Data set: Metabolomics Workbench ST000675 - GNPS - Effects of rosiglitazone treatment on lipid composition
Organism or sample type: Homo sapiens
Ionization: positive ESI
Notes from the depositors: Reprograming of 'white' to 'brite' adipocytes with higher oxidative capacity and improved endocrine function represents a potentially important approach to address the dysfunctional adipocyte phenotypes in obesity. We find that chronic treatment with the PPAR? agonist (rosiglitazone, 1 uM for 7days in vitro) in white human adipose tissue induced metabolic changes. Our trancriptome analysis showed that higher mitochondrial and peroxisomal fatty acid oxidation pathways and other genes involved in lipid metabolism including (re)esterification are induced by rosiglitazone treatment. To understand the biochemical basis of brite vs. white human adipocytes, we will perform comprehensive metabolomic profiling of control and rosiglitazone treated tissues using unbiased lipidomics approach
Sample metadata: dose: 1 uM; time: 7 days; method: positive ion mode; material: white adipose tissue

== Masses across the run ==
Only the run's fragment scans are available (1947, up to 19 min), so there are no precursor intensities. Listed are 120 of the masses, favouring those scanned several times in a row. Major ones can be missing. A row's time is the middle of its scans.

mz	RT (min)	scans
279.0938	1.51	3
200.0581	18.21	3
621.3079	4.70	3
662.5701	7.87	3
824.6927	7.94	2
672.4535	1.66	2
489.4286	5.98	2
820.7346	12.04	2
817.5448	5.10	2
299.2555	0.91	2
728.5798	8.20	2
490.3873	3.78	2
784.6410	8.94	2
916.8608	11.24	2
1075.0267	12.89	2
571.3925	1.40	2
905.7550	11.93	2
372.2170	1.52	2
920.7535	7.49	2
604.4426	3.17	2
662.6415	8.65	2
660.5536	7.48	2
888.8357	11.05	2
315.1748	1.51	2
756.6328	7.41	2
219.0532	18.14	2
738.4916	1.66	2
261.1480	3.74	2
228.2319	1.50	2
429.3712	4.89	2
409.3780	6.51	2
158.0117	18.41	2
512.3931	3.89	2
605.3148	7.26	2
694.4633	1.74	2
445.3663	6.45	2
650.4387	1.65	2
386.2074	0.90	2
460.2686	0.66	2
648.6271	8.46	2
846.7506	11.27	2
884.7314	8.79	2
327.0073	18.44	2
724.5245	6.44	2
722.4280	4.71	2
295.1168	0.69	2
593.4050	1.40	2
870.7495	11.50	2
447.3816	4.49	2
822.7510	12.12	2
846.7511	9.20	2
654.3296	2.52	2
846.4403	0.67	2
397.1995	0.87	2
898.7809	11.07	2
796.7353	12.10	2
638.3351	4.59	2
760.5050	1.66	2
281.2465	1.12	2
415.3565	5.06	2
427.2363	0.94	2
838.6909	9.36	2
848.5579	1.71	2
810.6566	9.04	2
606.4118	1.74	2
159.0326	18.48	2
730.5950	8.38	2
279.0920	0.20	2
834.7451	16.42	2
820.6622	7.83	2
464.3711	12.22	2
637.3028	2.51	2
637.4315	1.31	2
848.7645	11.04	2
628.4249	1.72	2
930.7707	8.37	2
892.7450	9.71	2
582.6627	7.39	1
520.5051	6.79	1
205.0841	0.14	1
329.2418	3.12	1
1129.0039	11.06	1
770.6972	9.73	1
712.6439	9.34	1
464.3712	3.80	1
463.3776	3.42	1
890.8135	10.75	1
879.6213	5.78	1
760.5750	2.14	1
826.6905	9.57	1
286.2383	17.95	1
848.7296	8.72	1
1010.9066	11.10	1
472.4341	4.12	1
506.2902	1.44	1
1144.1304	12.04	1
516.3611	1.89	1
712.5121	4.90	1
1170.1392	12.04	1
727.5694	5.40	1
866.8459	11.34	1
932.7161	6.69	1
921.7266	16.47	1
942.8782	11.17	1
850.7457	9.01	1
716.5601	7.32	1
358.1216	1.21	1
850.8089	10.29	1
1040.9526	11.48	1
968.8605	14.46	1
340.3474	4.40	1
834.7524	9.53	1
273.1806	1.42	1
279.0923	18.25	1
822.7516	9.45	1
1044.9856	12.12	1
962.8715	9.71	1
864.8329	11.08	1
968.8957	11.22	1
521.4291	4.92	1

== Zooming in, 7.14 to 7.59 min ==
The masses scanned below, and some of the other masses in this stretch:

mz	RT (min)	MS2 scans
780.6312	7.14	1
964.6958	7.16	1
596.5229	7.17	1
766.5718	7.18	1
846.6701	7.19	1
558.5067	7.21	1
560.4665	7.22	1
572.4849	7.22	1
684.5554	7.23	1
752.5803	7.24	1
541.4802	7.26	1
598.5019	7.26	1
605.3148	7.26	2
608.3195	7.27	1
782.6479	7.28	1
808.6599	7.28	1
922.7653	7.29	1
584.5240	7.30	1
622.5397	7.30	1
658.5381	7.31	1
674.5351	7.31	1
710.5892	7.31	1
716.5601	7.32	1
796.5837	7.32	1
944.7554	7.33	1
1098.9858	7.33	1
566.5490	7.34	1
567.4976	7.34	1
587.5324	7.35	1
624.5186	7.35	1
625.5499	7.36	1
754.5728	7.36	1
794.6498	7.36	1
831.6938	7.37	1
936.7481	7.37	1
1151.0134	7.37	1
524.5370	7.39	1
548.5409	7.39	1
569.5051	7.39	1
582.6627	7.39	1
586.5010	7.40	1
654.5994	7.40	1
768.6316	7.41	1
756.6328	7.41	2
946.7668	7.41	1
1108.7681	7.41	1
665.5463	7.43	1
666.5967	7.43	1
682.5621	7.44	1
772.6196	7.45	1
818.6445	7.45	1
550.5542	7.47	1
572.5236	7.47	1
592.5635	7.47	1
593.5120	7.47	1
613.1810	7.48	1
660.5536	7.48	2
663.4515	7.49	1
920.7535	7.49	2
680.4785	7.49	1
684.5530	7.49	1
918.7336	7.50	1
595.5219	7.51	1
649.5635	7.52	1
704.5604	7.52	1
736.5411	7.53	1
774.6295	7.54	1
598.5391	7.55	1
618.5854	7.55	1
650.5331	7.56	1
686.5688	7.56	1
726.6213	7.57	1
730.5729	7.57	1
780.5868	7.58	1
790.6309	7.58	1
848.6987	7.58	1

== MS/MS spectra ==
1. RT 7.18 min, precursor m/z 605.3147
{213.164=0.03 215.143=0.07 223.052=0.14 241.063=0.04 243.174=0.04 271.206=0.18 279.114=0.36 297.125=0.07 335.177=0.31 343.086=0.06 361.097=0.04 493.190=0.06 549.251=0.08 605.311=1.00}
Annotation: C33H50O6P2, [M+H]+: Bis (2,4-di-tert-butylphenyl) pentaerythritol diphosphite or an isomer (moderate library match). CC(C)(C)c1ccc(OP2OCC3(CO2)COP(Oc2ccc(C(C)(C)C)cc2C(C)(C)C)OC3)c(C(C)(C)C)c1.
Peak assignments:
- 213.164 C16H21+
- 215.143 C15H19O+
- 223.052 C11H12O3P+
- 243.174 C17H23O+
- 271.206 C19H27O+
- 605.311 C33H51O6P2+ precursor

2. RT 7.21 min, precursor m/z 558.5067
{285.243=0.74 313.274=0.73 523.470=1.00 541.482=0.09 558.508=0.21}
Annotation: Level 3: DG 14:0_16:0 | C33H64O5 | [M+NH4]+.
Peak assignments:
- 285.243 C17H33O3+
- 313.274 C19H37O3+
- 523.470 C33H63O4+
- 541.482 C33H65O5+
- 558.508 C33H68NO5+ precursor

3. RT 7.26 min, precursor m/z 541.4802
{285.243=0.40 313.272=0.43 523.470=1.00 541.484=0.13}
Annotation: Elutes with scan 2, and the two masses fit one molecule, C33H64O5, as [M+NH4]+ there and [M+H]+ here. So this ion is probably C33H65O5+.
Peak assignments:
- 285.243 C17H33O3+
- 313.272 C19H37O3+
- 523.470 C33H63O4+
- 541.484 C33H65O5+ precursor

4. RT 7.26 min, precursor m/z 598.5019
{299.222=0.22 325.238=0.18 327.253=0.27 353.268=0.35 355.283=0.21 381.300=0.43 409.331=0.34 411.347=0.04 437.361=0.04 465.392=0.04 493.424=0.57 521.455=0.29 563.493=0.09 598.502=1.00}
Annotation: [M+NH4]+ of TG 32:1, C35H64O6 (rule-based lipid annotation).
Peak assignments:
- 299.222 C17H31O4+
- 325.238 C19H33O4+
- 327.253 C19H35O4+
- 353.268 C21H37O4+
- 355.283 C21H39O4+
- 381.300 C23H41O4+
- 409.331 C25H45O4+
- 411.347 C25H47O4+
- 437.361 C27H49O4+
- 465.392 C29H53O4+
- 493.424 C31H57O4+
- 521.455 C33H61O4+
- 598.502 C35H68NO6+ precursor

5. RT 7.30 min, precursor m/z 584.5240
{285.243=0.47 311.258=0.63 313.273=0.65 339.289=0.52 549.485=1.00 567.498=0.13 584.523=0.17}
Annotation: Level 3: DG 32:1 | C35H66O5 | [M+NH4]+.
Peak assignments:
- 285.243 C17H33O3+
- 311.258 C19H35O3+
- 313.273 C19H37O3+
- 339.289 C21H39O3+
- 549.485 C35H65O4+
- 567.498 C35H67O5+
- 584.523 C35H70NO5+ precursor

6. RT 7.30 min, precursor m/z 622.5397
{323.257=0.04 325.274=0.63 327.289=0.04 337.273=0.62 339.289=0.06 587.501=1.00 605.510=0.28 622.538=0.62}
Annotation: The fragments point to diacylglycerol: DG 17:1_18:2, C38H68O5, [M+NH4]+.
Peak assignments:
- 323.257 C20H35O3+
- 325.274 C20H37O3+
- 327.289 C20H39O3+
- 337.273 C21H37O3+
- 339.289 C21H39O3+
- 587.501 C38H67O4+
- 605.510 C38H69O5+
- 622.538 C38H72NO5+ precursor

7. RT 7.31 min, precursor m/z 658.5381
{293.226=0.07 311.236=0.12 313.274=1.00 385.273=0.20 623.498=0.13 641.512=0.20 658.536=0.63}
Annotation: Lipid: DG 16:0_22:6 (C41H68O5, [M+NH4]+).
Peak assignments:
- 293.226 C22H29+
- 311.236 C22H31O+
- 313.274 C19H37O3+
- 385.273 C25H37O3+
- 641.512 C41H69O5+
- 658.536 C41H72NO5+ precursor

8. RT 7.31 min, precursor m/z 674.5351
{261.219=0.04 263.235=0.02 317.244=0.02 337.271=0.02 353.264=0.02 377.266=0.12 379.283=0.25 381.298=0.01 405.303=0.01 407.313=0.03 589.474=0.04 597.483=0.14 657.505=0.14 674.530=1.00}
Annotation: [M+NH4]+ of TG 38:5, C41H68O6 (rule-based lipid annotation).
Peak assignments:
- 263.235 C18H31O+
- 377.266 C23H37O4+
- 379.283 C23H39O4+
- 381.298 C23H41O4+
- 405.303 C25H41O4+
- 407.313 C25H43O4+
- 657.505 C41H69O6+
- 674.530 C41H72NO6+ precursor

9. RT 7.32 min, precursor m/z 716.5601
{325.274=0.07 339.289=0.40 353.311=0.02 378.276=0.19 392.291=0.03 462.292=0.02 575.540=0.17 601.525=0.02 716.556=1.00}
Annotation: Likely formula C40H78NO7P ([M+H]+, ion C40H79NO7P+). (p = 0.99). Likely class: Glycerophospholipids.
Peak assignments:
- 325.274 C20H37O3+
- 339.289 C21H39O3+
- 378.276 C19H41NO4P+
- 392.291 C20H43NO4P+
- 575.540 C38H71O3+
- 601.525 C39H69O4+
- 716.556 C40H79NO7P+ precursor

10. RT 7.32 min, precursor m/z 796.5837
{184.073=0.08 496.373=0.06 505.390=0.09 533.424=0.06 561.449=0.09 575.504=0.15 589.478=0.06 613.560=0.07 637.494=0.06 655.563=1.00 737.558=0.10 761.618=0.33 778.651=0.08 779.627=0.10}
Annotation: Best ion formula, uncertain: C45H83NO8P+. (p = 0.79). Likely class: Glycerophospholipids.
Peak assignments:
- 184.073 C5H15NO4P+
- 496.373 C25H55NO6P+
- 505.390 C31H53O5+
- 533.424 C33H57O5+
- 561.449 C35H61O5+
- 575.504 C37H67O4+
- 589.478 C37H66O3P+
- 637.494 C38H70O5P+
- 655.563 C43H75O4+

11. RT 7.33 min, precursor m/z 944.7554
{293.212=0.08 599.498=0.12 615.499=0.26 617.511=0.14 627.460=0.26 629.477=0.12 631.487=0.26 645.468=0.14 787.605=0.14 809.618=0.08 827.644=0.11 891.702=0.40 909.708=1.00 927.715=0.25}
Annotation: Best ion formula, uncertain: C57H102NO9+. (p = 0.80).
Peak assignments:
- 293.212 C18H29O3+
- 615.499 C39H67O5+
- 617.511 C39H69O5+
- 627.460 C39H63O6+
- 629.477 C39H65O6+
- 645.468 C39H65O7+
- 787.605 C48H83O8+
- 827.644 C51H87O8+
- 891.702 C57H95O7+

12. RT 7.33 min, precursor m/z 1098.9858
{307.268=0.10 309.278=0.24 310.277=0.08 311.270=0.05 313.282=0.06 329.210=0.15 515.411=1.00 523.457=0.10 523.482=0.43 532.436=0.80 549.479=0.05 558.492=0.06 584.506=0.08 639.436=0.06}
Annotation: Best ion formula, uncertain: C66H132NO10+. This ion alone may not settle the call.

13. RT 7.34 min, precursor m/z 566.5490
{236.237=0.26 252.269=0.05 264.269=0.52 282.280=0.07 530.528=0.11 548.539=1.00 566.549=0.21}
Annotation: Fragments are those of a ceramide. Mass fits Cer 36:1;O2, C36H71NO3, as [M+H]+.
Peak assignments:
- 236.237 C16H30N+
- 252.269 C17H34N+
- 264.269 C18H34N+
- 282.280 C18H36NO+
- 530.528 C36H68NO+
- 548.539 C36H70NO2+
- 566.549 C36H72NO3+ precursor

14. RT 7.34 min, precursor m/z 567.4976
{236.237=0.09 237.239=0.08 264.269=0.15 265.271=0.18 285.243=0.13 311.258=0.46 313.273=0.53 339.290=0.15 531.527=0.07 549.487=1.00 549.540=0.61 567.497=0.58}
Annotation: Elutes with scan 5, and together they fit one molecule, C35H66O5, as [M+NH4]+ there and [M+H]+ here. So this ion is probably C35H67O5+.
Peak assignments:
- 285.243 C17H33O3+
- 311.258 C19H35O3+
- 313.273 C19H37O3+
- 339.290 C21H39O3+
- 549.487 C35H65O4+
- 567.497 C35H67O5+ precursor

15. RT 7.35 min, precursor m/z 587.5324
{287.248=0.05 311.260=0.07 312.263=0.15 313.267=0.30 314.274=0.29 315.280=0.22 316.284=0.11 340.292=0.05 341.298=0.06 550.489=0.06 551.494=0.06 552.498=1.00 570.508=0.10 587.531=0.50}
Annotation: Ranked ion formulas (unconfirmed): C34H71N2O5+ 0.80. If right, neutral C34H67NO5, [M+NH4]+. Assuming C34H71N2O5+: assigned ions: 570.508 C34H68NO5+, 552.498 C34H66NO4+, 316.284 C18H38NO3+, 315.280 C21H35N2+, 313.267 C21H33N2+, 311.260 C19H35O3+, 287.248 C19H31N2+. Precursor loses NH3 to 570.508, H2O + NH3 to 552.498.

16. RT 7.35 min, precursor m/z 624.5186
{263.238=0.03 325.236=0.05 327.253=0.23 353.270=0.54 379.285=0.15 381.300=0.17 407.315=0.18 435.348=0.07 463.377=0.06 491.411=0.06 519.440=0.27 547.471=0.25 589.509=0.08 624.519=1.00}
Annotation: Level 3: TG 34:2 | C37H66O6 | [M+NH4]+. Sum composition; the individual chains are not resolved.
Peak assignments:
- 263.238 C18H31O+
- 325.236 C19H33O4+
- 327.253 C19H35O4+
- 353.270 C21H37O4+
- 379.285 C23H39O4+
- 381.300 C23H41O4+
- 407.315 C25H43O4+
- 435.348 C27H47O4+
- 463.377 C29H51O4+
- 491.411 C31H55O4+
- 519.440 C33H59O4+
- 547.471 C35H63O4+
- 624.519 C37H70NO6+ precursor

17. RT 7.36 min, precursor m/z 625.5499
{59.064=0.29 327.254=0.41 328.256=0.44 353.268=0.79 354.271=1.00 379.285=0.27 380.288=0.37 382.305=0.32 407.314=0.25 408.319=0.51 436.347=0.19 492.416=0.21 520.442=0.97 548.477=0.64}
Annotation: Best ion formula, uncertain: C37H73N2O5+. This ion alone may not settle the call.

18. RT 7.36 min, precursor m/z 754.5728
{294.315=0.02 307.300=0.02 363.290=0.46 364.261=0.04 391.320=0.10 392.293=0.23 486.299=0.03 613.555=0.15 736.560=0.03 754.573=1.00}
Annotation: A weak lead: PE O-38:4, C43H80NO7P, [M+H]+. (p = 0.60).
Peak assignments:
- 294.315 C20H40N+
- 307.300 C21H39O+
- 363.290 C23H39O3+
- 391.320 C25H43O3+
- 486.299 C25H45NO6P+
- 613.555 C41H73O3+
- 736.560 C43H79NO6P+
- 754.573 C43H81NO7P+ precursor

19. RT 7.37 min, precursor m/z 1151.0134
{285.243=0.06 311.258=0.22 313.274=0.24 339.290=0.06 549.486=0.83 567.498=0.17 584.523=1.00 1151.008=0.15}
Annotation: Elutes with scan 5, and the two masses fit one molecule, C35H66O5, as [M+NH4]+ there and [2M+NH4]+ here. So this ion is probably C70H136NO10+.

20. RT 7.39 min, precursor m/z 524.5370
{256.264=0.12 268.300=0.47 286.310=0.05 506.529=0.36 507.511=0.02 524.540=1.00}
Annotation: Likely formula C34H69NO2 ([M+H]+, ion C34H70NO2+). (p = 0.99).
Peak assignments:
- 256.264 C16H34NO+
- 268.300 C18H38N+
- 286.310 C18H40NO+
- 506.529 C34H68NO+
- 507.511 C34H67O2+
- 524.540 C34H70NO2+ precursor

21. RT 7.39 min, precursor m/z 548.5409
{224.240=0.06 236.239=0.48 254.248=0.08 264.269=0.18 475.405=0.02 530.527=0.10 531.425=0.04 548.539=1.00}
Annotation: Comes out with scan 13, and together they fit one molecule, C36H71NO3, as [M+H]+ there and [M+H-H2O]+ here. That would make the ion C36H70NO2+.
Peak assignments:
- 236.239 C16H30N+
- 254.248 C16H32NO+
- 264.269 C18H34N+
- 530.527 C36H68NO+
- 548.539 C36H70NO2+ precursor

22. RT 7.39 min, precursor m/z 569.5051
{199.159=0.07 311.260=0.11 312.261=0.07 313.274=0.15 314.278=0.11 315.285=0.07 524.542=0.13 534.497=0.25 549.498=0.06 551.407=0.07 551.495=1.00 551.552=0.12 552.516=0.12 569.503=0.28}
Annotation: Ranked ion formulas (unconfirmed): C35H70O3P+ 0.10.

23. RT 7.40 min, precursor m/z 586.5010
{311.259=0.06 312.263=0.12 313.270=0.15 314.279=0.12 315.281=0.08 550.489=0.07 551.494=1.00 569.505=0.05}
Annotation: Best ion formula, uncertain: C34H68NO6+. (p = 0.62).
Peak assignments:
- 311.259 C19H35O3+

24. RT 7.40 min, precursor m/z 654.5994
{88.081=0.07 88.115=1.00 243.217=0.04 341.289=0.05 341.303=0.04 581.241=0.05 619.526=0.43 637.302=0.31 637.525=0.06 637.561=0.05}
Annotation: Best ion formula, uncertain: C40H80NO5+. A better scan would help confirm this.

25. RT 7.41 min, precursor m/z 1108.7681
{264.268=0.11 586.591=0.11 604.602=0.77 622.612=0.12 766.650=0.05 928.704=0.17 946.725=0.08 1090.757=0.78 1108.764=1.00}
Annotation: Likely formula C58H109NO18 ([M+H]+, ion C58H110NO18+). (p = 0.98). Likely class: Sphingolipids.
Peak assignments:
- 264.268 C18H34N+
- 622.612 C40H80NO3+
- 928.704 C52H98NO12+
- 946.725 C52H100NO13+
- 1090.757 C58H108NO17+
- 1108.764 C58H110NO18+ precursor
Structure candidates for C58H109NO18 [M+H]+, most likely first:
- CCCCCCCCCCCCCC=CC(O)C(COC1OC(COC2OC(CO)C(OC3OC(CO)C(O)C(O)C3O)C(O)C2O)C(O)C(O)C1O)NC(=O)CCCCCCCCCCCCCCCCCCCCC 0.14
- CCCCCCCCCCCCCC=CC(O)C(COC1OC(CO)C(OC2OC(CO)C(OC3OC(CO)C(O)C(O)C3O)C(O)C2O)C(O)C1O)NC(=O)CCCCCCCCCCCCCCCCCCCCC 0.09
- CCCCCCCCCCCCCCCCCCCCCCCCCCCCCCCCCC=CC(O)C(COC1OC(CO)C(OC2OC(CO)C(OC3OC(CO)C(O)C(O)C3O)C(O)C2O)C(O)C1O)NC(C)=O 0.05
- iGb3Cer d18:1/22:0, CCCCCCCCCCCCCC=CC(O)C(COC1OC(CO)C(OC2OC(CO)C(O)C(OC3OC(CO)C(O)C(O)C3O)C2O)C(O)C1O)NC(=O)CCCCCCCCCCCCCCCCCCCCC 0.04
- not listed 0.68

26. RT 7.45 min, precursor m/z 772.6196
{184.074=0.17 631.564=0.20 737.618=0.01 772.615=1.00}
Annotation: ether phosphatidylcholine; PC O-36:2; C44H86NO7P; [M+H]+.
Peak assignments:
- 184.074 C5H15NO4P+
- 772.615 C44H87NO7P+ precursor

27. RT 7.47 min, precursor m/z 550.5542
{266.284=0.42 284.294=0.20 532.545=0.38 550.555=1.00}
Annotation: Ion formula C36H72NO2+; adduct and structure open. (p = 1.00).
Peak assignments:
- 266.284 C18H36N+
- 284.294 C18H38NO+
- 532.545 C36H70NO+
- 550.555 C36H72NO2+ precursor

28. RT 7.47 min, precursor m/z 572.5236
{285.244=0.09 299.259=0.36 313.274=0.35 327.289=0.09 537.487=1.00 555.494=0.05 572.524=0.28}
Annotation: diacylglycerol; DG 15:0_16:0; C34H66O5; [M+NH4]+. The spectrum gives chain length, not branching or attachment site.
Peak assignments:
- 285.244 C17H33O3+
- 299.259 C18H35O3+
- 313.274 C19H37O3+
- 327.289 C20H39O3+
- 537.487 C34H65O4+
- 572.524 C34H70NO5+ precursor

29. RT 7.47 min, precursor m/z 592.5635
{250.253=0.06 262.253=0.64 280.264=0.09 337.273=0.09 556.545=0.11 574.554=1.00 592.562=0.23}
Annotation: A weak lead: Cer 38:2;O2, C38H73NO3, [M+H]+. (p = 0.59).
Peak assignments:
- 250.253 C17H32N+
- 262.253 C18H32N+
- 280.264 C18H34NO+
- 337.273 C21H37O3+
- 556.545 C38H70NO+
- 574.554 C38H72NO2+
- 592.562 C38H74NO3+ precursor

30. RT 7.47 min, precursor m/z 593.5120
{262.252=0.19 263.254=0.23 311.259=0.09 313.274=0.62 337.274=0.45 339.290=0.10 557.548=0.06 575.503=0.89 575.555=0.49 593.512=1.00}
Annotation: Likely formula C37H68O5 ([M+H]+, ion C37H69O5+). (p = 0.95). Likely class: Glycerolipids.
Peak assignments:
- 311.259 C19H35O3+
- 313.274 C19H37O3+
- 337.274 C21H37O3+
- 339.290 C21H39O3+
- 575.503 C37H67O4+
- 593.512 C37H69O5+ precursor

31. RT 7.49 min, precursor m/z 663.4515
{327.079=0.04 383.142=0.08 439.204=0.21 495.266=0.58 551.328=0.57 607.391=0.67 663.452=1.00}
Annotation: C42H63O4P, seen as [M+H]+. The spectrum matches Tris(2,4-di-tert-butylphenyl)phosphate, CC(C)(C)c1ccc(OP(=O)(Oc2ccc(C(C)(C)C)cc2C(C)(C)C)Oc2ccc(C(C)(C)C)cc2C(C)(C)C)c(C(C)(C)C)c1 (MSI level 2).
Peak assignments:
- 383.142 C22H24O4P+
- 439.204 C26H32O4P+
- 495.266 C30H40O4P+
- 551.328 C34H48O4P+
- 607.391 C38H56O4P+
- 663.452 C42H64O4P+ precursor

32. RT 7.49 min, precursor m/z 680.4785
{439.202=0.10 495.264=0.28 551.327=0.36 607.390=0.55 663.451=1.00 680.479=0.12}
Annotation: Elutes with scan 31, and the two masses fit one molecule, C42H63O4P, as [M+H]+ there and [M+NH4]+ here. [M+NH4]+ of C42H63O4P, probably Tris(2,4-di-tert-butylphenyl)phosphate, CC(C)(C)c1ccc(OP(=O)(Oc2ccc(C(C)(C)C)cc2C(C)(C)C)Oc2ccc(C(C)(C)C)cc2C(C)(C)C)c(C(C)(C)C)c1. (p = 0.73).
Peak assignments:
- 439.202 C26H32O4P+
- 495.264 C30H40O4P+
- 551.327 C34H48O4P+
- 607.390 C38H56O4P+
- 663.451 C42H64O4P+
- 680.479 C42H67NO4P+ precursor
Structure candidates for C42H63O4P [M+NH4]+, most likely first:
- Tris(2,4-di-tert-butylphenyl)phosphate, CC(C)(C)c1ccc(OP(=O)(Oc2ccc(C(C)(C)C)cc2C(C)(C)C)Oc2ccc(C(C)(C)C)cc2C(C)(C)C)c(C(C)(C)C)c1 0.73
- tris(3,5-ditert-butylphenyl) phosphate, CC(C)(C)c1cc(OP(=O)(Oc2cc(C(C)(C)C)cc(C(C)(C)C)c2)Oc2cc(C(C)(C)C)cc(C(C)(C)C)c2)cc(C(C)(C)C)c1 0.04
- not listed 0.23

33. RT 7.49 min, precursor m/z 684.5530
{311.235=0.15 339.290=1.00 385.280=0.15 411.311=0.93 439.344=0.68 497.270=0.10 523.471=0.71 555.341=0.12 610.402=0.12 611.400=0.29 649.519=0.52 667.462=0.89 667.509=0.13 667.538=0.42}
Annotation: Likely formula C43H70O5 ([M+NH4]+, ion C43H74NO5+). (p = 0.91). Likely class: Glycerolipids.
Peak assignments:
- 311.235 C22H31O+
- 339.290 C21H39O3+
- 411.311 C24H43O5+
- 439.344 C26H47O5+
- 523.471 C33H63O4+
- 649.519 C43H69O4+

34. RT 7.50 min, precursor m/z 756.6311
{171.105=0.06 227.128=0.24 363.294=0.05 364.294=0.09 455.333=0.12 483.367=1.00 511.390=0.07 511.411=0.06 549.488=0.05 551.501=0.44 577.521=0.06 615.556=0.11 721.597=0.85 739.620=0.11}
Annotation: Best ion formula, uncertain: C44H86NO8+.
Peak assignments:
- 227.128 C12H19O4+
- 483.367 C28H51O6+
- 549.488 C35H65O4+
- 551.501 C35H67O4+
- 577.521 C37H69O4+
- 615.556 C37H75O6+
- 721.597 C44H81O7+

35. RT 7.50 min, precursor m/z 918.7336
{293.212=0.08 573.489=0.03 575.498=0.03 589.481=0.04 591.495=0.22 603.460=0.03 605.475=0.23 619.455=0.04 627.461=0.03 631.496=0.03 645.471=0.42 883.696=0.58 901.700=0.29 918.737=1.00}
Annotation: Best ion formula, uncertain: C55H100NO9+. (p = 0.87).
Peak assignments:
- 293.212 C18H29O3+
- 573.489 C37H65O4+
- 589.481 C37H65O5+
- 591.495 C37H67O5+
- 603.460 C37H63O6+
- 605.475 C37H65O6+
- 619.455 C37H63O7+
- 631.496 C39H67O6+
- 645.471 C39H65O7+
- 918.737 C55H100NO9+ precursor

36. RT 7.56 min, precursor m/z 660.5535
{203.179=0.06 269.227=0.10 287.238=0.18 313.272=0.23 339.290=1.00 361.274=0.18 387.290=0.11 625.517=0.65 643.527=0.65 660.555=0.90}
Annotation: DG 38:5, C41H70O5, [M+NH4]+; diacylglycerol by its class-specific fragments. Sum composition; the individual chains are not resolved.
Peak assignments:
- 203.179 C15H23+
- 269.227 C20H29+
- 287.238 C20H31O+
- 313.272 C19H37O3+
- 339.290 C21H39O3+
- 361.274 C23H37O3+
- 387.290 C25H39O3+
- 625.517 C41H69O4+
- 643.527 C41H71O5+
- 660.555 C41H74NO5+ precursor

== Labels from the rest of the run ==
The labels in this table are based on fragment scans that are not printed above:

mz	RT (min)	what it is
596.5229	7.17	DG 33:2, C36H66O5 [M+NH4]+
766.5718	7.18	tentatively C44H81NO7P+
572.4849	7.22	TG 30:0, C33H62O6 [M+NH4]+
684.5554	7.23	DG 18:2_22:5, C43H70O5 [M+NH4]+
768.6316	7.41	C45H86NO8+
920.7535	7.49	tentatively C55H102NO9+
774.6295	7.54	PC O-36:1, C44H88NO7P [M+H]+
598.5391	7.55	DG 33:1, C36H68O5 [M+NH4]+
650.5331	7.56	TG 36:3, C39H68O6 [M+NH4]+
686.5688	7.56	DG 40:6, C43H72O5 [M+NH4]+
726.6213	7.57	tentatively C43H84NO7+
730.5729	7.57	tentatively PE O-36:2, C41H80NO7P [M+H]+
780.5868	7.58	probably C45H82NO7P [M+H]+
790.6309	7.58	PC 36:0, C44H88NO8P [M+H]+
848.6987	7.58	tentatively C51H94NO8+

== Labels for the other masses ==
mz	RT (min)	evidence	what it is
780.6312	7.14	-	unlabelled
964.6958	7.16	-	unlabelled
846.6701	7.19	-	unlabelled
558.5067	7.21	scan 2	DG 14:0_16:0, C33H64O5 [M+NH4]+
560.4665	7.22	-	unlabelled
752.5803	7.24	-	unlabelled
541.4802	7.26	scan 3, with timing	probably [M+H]+ of the molecule that gives 558.5067 (DG 14:0_16:0)
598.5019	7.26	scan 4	TG 32:1, C35H64O6 [M+NH4]+
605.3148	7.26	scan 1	tentatively Bis (2,4-di-tert-butylphenyl) pentaerythritol diphosphite or an isomer, C33H50O6P2 [M+H]+, usually a lab contaminant
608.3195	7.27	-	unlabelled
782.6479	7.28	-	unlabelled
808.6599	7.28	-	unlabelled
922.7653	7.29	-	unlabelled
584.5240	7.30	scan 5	DG 32:1, C35H66O5 [M+NH4]+
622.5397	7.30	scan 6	DG 17:1_18:2, C38H68O5 [M+NH4]+
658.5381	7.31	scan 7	DG 16:0_22:6, C41H68O5 [M+NH4]+
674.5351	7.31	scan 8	TG 38:5, C41H68O6 [M+NH4]+
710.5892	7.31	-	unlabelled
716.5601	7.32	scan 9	probably C40H78NO7P [M+H]+
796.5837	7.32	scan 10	tentatively C45H83NO8P+
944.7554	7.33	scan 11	tentatively C57H102NO9+
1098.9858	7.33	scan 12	tentatively C66H132NO10+
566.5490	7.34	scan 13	Cer 36:1;O2, C36H71NO3 [M+H]+
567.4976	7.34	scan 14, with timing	probably [M+H]+ of the molecule that gives 584.5240 (DG 32:1)
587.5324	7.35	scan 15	unlabelled
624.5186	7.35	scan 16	TG 34:2, C37H66O6 [M+NH4]+
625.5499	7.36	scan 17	tentatively C37H73N2O5+
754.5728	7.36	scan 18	tentatively PE O-38:4, C43H80NO7P [M+H]+
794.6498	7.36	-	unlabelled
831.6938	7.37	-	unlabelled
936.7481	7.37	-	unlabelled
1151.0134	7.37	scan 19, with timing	probably [2M+NH4]+ of the molecule that gives 584.5240 (DG 32:1)
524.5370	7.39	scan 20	probably C34H69NO2 [M+H]+
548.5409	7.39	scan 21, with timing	probably [M+H-H2O]+ of the molecule that gives 566.5490 (Cer 36:1;O2)
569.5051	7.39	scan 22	unlabelled
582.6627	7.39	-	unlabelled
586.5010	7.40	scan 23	tentatively C34H68NO6+
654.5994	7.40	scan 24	tentatively C40H80NO5+
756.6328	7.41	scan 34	tentatively C44H86NO8+
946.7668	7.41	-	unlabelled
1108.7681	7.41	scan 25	probably C58H109NO18 [M+H]+
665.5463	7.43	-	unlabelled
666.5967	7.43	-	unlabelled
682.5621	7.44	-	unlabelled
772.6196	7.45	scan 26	PC O-36:2, C44H86NO7P [M+H]+
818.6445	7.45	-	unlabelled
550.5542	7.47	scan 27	C36H72NO2+
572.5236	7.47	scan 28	DG 15:0_16:0, C34H66O5 [M+NH4]+
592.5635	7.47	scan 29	tentatively Cer 38:2;O2, C38H73NO3 [M+H]+
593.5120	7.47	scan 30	probably C37H68O5 [M+H]+
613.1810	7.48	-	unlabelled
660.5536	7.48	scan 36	DG 38:5, C41H70O5 [M+NH4]+
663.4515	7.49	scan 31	putatively Tris(2,4-di-tert-butylphenyl)phosphate, C42H63O4P [M+H]+, usually a lab contaminant
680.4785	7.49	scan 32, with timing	probably [M+NH4]+ of the molecule that gives 663.4515 (putatively Tris(2,4-di-tert-butylphenyl)phosphate), usually a lab contaminant
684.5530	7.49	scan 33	probably C43H70O5 [M+NH4]+
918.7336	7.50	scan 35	tentatively C55H100NO9+
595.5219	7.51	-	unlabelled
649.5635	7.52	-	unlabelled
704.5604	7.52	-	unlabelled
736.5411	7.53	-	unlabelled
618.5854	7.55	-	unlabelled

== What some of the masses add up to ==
- At 7.21 min, 2 masses probably come from one molecule, DG 14:0_16:0 (C33H64O5): 558.5067 [M+NH4]+ and 541.4802 [M+H]+.
- At 7.30 min, 3 masses probably come from one molecule, DG 32:1 (C35H66O5): 584.5240 [M+NH4]+, 567.4976 [M+H]+ and 1151.0134 [2M+NH4]+.
- At 7.34 min, 2 masses probably come from one molecule, Cer 36:1;O2 (C36H71NO3): 566.5490 [M+H]+ and 548.5409 [M+H-H2O]+.
- At 7.49 min, 2 masses probably come from one molecule, putatively Tris(2,4-di-tert-butylphenyl)phosphate (C42H63O4P), usually a lab contaminant: 663.4515 [M+H]+ and 680.4785 [M+NH4]+.